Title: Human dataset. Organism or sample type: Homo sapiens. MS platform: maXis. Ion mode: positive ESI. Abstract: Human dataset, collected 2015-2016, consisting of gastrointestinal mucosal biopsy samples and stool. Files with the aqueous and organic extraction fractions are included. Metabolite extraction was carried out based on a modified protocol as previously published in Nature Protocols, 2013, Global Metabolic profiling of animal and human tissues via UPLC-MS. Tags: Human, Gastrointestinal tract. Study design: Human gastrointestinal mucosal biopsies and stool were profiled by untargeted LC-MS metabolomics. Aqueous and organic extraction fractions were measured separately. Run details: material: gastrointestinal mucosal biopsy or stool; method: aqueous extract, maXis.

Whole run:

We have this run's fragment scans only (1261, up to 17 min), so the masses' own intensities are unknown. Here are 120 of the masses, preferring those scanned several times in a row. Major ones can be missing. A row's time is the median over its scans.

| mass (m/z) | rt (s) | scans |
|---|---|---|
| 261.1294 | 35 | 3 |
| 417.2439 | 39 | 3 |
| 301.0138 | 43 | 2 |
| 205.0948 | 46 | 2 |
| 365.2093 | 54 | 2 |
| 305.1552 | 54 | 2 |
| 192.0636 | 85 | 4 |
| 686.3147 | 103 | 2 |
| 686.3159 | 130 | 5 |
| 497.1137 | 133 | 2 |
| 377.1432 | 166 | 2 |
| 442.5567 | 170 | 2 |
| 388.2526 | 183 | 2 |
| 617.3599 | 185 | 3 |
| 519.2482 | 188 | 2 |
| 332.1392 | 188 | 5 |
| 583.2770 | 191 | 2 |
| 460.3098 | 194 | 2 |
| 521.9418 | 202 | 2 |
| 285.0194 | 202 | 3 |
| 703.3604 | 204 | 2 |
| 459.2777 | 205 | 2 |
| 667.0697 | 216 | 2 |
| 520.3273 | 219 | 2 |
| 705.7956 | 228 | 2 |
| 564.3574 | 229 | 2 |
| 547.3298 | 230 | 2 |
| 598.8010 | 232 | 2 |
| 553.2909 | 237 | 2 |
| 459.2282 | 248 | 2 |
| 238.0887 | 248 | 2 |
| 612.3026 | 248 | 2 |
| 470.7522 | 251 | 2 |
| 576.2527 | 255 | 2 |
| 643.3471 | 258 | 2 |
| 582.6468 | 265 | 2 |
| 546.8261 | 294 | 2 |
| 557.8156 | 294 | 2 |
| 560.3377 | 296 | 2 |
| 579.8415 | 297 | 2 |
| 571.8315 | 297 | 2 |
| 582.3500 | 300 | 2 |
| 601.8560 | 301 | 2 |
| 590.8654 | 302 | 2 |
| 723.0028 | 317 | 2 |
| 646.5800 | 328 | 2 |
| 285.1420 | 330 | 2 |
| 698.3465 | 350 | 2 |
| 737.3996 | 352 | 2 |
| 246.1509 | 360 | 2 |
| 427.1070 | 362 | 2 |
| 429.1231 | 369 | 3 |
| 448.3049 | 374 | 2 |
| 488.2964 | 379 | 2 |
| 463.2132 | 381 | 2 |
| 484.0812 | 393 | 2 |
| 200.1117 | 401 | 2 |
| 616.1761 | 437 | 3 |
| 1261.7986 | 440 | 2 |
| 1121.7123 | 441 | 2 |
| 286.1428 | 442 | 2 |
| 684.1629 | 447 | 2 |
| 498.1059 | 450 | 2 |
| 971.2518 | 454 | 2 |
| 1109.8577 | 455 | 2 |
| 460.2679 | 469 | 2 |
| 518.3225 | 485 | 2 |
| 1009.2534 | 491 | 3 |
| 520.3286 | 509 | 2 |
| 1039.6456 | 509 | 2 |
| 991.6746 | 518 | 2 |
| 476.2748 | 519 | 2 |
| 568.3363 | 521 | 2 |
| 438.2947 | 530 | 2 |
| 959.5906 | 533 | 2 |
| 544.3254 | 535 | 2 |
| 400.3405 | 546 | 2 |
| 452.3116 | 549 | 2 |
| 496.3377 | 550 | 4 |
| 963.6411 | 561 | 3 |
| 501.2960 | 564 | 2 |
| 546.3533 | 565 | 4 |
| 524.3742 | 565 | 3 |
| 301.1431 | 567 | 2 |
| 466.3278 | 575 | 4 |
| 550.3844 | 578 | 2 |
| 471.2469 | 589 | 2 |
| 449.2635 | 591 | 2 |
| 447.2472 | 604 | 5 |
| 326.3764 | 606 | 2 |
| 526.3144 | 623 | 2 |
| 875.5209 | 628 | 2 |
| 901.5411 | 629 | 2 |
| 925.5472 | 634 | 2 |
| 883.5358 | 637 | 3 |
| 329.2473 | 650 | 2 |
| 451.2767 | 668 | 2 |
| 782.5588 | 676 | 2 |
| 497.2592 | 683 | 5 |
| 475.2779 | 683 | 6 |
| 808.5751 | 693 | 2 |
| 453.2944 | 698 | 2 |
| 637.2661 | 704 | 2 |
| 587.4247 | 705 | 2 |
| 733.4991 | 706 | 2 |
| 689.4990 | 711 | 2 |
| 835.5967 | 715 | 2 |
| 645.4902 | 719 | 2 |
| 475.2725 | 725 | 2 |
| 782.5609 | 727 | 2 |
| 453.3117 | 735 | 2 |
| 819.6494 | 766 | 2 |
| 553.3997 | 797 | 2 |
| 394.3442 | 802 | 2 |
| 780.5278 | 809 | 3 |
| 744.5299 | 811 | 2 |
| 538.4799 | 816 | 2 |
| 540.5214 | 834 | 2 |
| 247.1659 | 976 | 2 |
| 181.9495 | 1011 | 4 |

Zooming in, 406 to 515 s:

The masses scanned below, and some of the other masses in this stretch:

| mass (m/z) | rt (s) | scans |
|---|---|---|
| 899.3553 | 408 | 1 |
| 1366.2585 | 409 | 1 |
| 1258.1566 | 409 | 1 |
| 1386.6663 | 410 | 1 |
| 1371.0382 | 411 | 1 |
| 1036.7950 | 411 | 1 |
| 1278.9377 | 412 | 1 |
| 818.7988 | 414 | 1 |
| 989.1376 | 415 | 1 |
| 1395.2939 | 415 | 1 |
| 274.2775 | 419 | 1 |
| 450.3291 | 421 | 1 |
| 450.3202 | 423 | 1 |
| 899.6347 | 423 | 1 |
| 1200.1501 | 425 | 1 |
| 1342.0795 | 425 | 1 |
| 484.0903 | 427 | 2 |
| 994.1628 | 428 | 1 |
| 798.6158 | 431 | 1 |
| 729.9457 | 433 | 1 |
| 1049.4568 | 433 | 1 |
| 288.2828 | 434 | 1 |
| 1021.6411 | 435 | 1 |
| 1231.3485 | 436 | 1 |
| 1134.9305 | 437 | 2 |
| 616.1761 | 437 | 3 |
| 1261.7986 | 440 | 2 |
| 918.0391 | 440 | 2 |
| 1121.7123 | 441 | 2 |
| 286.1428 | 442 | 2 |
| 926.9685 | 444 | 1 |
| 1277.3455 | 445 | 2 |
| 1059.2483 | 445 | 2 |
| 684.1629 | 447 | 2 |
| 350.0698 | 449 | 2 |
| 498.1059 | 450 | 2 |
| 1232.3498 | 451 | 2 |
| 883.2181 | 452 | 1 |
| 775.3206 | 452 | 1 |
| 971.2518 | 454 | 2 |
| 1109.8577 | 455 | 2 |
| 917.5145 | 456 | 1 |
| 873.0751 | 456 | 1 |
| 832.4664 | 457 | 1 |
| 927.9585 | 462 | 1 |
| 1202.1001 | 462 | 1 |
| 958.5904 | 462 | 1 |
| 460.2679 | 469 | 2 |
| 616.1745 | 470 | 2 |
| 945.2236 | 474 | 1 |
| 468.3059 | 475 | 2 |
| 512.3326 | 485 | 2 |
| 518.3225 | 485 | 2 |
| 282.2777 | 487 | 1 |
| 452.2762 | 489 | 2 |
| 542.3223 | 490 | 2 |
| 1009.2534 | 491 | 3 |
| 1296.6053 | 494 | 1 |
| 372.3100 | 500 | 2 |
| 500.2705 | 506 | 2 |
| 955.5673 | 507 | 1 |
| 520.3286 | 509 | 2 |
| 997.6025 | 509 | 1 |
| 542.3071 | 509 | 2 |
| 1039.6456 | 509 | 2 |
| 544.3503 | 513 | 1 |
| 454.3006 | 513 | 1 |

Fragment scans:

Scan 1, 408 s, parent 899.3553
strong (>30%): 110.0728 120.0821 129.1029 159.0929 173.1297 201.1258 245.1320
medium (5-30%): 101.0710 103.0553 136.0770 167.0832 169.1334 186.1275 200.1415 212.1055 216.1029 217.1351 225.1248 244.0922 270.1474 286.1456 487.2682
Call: Low-mass fragments fit 101.0710 C4H9N2O+.

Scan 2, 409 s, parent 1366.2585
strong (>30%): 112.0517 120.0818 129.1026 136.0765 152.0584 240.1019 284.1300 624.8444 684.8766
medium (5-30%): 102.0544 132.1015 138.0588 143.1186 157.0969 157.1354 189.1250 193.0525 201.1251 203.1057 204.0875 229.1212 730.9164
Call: Low-mass fragments fit 143.1186 C7H15N2O+, 102.0544 C4H8NO2+.

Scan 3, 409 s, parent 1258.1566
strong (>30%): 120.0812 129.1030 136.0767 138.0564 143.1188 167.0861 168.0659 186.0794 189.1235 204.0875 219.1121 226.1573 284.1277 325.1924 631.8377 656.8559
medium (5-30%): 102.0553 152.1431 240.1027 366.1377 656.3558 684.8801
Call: Low-mass fragments fit 152.1431 C10H18N+, 102.0553 C4H8NO2+.

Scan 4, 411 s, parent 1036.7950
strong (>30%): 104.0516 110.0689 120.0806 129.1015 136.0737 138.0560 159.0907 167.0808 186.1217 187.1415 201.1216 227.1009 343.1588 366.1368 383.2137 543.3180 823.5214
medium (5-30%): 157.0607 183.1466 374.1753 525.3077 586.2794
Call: Ion formula probably C52H116N3O12P2+. Another ion of the same compound would help confirm this.
Peak formulas, by exact mass: 586.2794 C20H50N3O12P2+; 201.1216 C9H17N2O3+; 187.1415 C9H19N2O2+; 186.1217 C8H16N3O2+; 183.1466 C10H19N2O+; 136.0737 C8H10NO+; 110.0689 C5H8N3+

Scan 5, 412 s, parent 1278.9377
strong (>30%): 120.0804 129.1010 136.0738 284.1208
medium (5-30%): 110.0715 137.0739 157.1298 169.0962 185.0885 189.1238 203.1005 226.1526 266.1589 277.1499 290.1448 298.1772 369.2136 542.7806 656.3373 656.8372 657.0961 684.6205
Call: No confident match or formula.

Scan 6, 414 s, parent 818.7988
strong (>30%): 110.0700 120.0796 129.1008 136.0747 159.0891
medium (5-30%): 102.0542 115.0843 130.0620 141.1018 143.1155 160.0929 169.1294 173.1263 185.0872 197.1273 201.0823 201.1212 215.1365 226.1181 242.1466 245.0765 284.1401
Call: Low-mass fragments fit 115.0843 C5H11N2O+, 102.0542 C4H8NO2+.

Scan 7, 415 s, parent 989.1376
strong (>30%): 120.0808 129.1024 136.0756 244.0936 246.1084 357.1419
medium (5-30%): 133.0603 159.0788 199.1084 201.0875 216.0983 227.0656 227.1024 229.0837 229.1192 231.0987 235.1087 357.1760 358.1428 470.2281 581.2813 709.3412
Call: No confident match or formula.

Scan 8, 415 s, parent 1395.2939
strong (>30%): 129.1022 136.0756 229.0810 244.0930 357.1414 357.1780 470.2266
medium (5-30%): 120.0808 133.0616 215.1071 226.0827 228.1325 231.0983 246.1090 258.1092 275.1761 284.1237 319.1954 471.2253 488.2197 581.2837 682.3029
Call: Not annotated.

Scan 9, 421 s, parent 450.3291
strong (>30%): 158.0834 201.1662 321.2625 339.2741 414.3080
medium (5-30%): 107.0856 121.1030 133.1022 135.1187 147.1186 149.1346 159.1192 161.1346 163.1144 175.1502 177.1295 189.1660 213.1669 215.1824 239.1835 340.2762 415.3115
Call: Losses from the precursor: 2 H2O to 414.3080. Low-mass fragments fit 107.0856 C8H11+.

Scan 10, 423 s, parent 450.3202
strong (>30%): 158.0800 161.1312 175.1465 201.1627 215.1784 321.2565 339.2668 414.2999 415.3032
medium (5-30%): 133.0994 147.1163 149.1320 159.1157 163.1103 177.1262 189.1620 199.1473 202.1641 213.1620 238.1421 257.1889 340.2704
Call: C26H43NO5, seen as [M+H]+. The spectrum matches Glycoursodeoxycholic acid, CC(CCC(=O)NCC(=O)O)C1CCC2C3C(O)CC4CC(O)CCC4(C)C3CCC12C (MSI level 2). Alternative with the same formula: glycodeoxycholic acid (CC(CCC(=O)NCC(=O)O)C1CCC2C3CCC4CC(O)CCC4(C)C3CC(O)C12C). (Lipids and lipid-like molecules > Steroids and steroid derivatives).
Peak formulas, by exact mass: 414.2999 C26H40NO3+; 339.2668 C24H35O+; 321.2565 C24H33+; 257.1889 C18H25O+; 238.1421 C13H20NO3+; 215.1784 C16H23+; 213.1620 C16H21+; 201.1627 C15H21+; 199.1473 C15H19+; 189.1620 C14H21+; 177.1262 C12H17O+; 175.1465 C13H19+; 163.1103 C11H15O+; 161.1312 C12H17+; 159.1157 C12H15+; 158.0800 C7H12NO3+; 149.1320 C11H17+; 147.1163 C11H15+; 133.0994 C10H13+

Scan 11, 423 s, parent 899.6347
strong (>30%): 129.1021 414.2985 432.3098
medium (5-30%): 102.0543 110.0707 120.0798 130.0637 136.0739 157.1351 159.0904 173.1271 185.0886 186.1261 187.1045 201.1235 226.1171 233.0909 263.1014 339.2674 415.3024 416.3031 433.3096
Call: Appears at about the same time as scan 10, and the two masses fit one molecule, C26H43NO5, as [M+H]+ there and [2M+H]+ here. So this ion is probably C52H87N2O10+.
Peak formulas, by exact mass: 432.3098 C26H42NO4+; 414.2985 C26H40NO3+; 339.2674 C24H35O+; 263.1014 C13H15N2O4+; 233.0909 C12H13N2O3+; 201.1235 C9H17N2O3+; 186.1261 C13H16N+; 173.1271 C8H17N2O2+; 159.0904 C10H11N2+; 136.0739 C8H10NO+; 130.0637 C9H8N+; 102.0543 C4H8NO2+

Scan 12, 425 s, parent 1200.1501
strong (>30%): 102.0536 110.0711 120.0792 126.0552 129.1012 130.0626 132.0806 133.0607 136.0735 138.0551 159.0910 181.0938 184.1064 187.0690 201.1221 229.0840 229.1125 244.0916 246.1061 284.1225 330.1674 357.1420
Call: Low-mass fragments fit 132.0806 C9H10N+, 102.0536 C4H8NO2+.

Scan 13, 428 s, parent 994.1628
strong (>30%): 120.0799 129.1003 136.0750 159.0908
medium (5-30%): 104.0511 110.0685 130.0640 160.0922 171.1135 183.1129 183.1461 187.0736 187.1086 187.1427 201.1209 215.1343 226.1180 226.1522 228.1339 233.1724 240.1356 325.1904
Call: No annotation.

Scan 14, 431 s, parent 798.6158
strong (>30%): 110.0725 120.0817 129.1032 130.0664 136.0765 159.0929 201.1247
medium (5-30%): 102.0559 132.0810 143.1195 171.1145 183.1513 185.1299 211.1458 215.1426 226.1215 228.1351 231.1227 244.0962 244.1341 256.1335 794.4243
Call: Low-mass fragments fit 102.0559 C4H8NO2+.

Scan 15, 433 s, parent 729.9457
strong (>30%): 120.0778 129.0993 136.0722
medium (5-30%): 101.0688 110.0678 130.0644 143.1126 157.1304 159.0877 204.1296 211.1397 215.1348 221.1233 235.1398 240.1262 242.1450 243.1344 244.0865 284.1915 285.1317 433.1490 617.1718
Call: Low-mass fragments fit 101.0688 C4H9N2O+.

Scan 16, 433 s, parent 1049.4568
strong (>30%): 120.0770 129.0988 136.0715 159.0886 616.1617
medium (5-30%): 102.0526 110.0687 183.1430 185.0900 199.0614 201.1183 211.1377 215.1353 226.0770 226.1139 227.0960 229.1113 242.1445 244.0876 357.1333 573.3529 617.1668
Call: Low-mass fragments fit 102.0526 C4H8NO2+.

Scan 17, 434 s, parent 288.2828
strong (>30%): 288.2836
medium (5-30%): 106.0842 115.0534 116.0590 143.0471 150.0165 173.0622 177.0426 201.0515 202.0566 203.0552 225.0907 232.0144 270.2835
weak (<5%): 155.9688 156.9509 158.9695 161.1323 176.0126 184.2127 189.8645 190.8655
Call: No annotation.

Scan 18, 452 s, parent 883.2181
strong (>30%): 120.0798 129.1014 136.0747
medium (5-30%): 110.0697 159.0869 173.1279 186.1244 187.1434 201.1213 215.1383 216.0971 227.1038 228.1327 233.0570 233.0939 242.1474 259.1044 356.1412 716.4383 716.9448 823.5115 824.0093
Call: Unassigned.

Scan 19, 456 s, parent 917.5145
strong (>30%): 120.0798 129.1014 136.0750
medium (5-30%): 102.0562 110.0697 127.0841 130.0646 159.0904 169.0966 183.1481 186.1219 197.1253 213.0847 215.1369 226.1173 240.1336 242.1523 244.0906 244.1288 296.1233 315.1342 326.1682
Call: Low-mass fragments fit 130.0646 C9H8N+.

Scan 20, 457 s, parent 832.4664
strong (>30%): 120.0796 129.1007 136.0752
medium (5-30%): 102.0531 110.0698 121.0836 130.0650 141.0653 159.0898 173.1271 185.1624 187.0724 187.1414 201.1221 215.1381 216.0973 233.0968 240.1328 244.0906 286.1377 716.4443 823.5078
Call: Low-mass fragments fit 130.0650 C9H8N+, 102.0531 C4H8NO2+. Possible markers: 130.0650 (indole methylene).

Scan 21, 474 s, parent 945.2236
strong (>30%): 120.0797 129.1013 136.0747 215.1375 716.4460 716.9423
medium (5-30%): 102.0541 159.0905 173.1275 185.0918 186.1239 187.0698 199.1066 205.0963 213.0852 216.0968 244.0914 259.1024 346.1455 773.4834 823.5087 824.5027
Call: Low-mass fragments fit 102.0541 C4H8NO2+.

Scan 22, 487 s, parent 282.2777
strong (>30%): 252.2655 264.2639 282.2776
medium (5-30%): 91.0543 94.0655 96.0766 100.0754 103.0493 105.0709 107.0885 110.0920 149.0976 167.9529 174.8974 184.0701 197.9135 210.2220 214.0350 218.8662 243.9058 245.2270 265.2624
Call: Ion formula probably C18H36NO+. Some main peaks are unassigned, so the spectrum may be mixed.

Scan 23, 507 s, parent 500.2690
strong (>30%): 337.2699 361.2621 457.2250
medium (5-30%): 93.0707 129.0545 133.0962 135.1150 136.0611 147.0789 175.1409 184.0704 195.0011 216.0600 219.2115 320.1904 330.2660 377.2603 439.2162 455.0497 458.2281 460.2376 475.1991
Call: A weak lead: LPE 18:2, C23H44NO7P, [M+Na]+. This scan alone may not settle the call.
Peak formulas, by exact mass: 460.2376 C20H40NNaO7P+; 457.2250 C21H39NaO7P+; 439.2162 C21H37NaO6P+; 377.2603 C21H38NaO4+; 219.2115 C16H27+; 195.0011 C3H9NaO6P+; 147.0789 C10H11O+; 136.0611 C4H10NO4+; 129.0545 C6H9O3+; 93.0707 C7H9+

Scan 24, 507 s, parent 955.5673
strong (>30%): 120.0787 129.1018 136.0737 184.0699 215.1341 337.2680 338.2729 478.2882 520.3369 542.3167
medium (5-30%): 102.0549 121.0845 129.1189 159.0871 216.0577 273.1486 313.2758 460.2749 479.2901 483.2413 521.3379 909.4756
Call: Appears at about the same time as scan 23, and the two masses fit one molecule, C23H44NO7P, as [M+Na]+ there and [2M+H]+ here. A weak lead: LPE 18:2, C23H44NO7P, [2M+H]+. Another ion of the same compound would help confirm this.
Peak formulas, by exact mass: 337.2680 C16H37N2O5+; 136.0737 C8H10NO+; 102.0549 C4H8NO2+

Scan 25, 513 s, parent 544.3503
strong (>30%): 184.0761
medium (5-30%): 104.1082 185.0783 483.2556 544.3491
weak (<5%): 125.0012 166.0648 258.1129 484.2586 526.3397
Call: Formula candidates: C28H50NO9+ 0.35.

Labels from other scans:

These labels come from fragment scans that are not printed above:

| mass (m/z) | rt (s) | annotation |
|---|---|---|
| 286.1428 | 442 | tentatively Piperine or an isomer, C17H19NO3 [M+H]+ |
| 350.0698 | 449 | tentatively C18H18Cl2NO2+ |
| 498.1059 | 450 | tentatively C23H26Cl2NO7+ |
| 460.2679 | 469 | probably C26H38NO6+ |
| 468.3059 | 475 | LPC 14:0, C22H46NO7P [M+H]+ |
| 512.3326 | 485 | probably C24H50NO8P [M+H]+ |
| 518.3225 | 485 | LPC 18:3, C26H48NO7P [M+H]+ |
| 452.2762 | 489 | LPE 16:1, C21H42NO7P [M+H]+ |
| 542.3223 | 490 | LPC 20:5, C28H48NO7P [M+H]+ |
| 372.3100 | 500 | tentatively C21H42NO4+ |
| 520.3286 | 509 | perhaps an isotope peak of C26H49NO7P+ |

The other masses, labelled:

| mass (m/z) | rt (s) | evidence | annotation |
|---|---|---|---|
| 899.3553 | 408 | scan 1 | unknown |
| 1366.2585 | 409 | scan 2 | unknown |
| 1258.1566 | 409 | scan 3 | unknown |
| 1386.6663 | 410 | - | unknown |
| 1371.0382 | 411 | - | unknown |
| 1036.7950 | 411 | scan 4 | tentatively C52H116N3O12P2+ |
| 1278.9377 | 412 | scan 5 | unknown |
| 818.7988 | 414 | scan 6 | unknown |
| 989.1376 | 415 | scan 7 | unknown |
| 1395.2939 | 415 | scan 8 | unknown |
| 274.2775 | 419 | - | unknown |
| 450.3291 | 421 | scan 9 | unknown |
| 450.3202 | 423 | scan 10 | putatively Glycoursodeoxycholic acid or an isomer, C26H43NO5 [M+H]+ |
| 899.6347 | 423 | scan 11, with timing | probably [2M+H]+ of the molecule that gives 450.3202 (putatively Glycoursodeoxycholic acid or an isomer) |
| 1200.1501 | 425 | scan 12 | unknown |
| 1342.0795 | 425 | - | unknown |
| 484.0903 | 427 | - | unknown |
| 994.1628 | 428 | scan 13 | unknown |
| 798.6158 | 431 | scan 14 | unknown |
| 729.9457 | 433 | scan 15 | unknown |
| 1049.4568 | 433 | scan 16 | unknown |
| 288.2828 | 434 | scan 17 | unknown |
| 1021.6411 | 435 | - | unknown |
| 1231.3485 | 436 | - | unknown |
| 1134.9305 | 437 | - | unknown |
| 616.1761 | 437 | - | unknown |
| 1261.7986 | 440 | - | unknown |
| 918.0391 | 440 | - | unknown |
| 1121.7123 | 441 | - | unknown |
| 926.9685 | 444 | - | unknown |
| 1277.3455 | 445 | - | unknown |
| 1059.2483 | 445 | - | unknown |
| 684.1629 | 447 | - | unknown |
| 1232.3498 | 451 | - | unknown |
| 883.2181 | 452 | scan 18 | unknown |
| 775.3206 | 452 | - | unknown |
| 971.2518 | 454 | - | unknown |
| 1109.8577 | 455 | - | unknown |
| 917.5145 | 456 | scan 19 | unknown |
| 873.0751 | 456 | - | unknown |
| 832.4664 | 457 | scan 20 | unknown |
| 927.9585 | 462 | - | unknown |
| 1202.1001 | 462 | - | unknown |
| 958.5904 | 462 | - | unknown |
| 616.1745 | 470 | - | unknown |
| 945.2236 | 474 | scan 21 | unknown |
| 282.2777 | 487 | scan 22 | tentatively C18H36NO+ (the spectrum may be mixed) |
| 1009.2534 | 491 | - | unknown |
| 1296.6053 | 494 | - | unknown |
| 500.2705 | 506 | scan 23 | tentatively LPE 18:2, C23H44NO7P [M+Na]+ |
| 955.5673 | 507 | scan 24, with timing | probably [2M+H]+ of the molecule that gives 500.2705 (tentatively LPE 18:2) |
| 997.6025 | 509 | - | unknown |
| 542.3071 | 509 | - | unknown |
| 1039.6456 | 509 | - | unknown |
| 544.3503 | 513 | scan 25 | unknown |
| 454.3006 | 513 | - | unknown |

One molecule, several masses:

- At 423 s, 2 masses probably come from one molecule, putatively Glycoursodeoxycholic acid or an isomer (C26H43NO5): 450.3202 [M+H]+ and 899.6347 [2M+H]+.
- At 506 s, 2 masses probably come from one molecule, tentatively LPE 18:2 (C23H44NO7P): 500.2705 [M+Na]+ and 955.5673 [2M+H]+.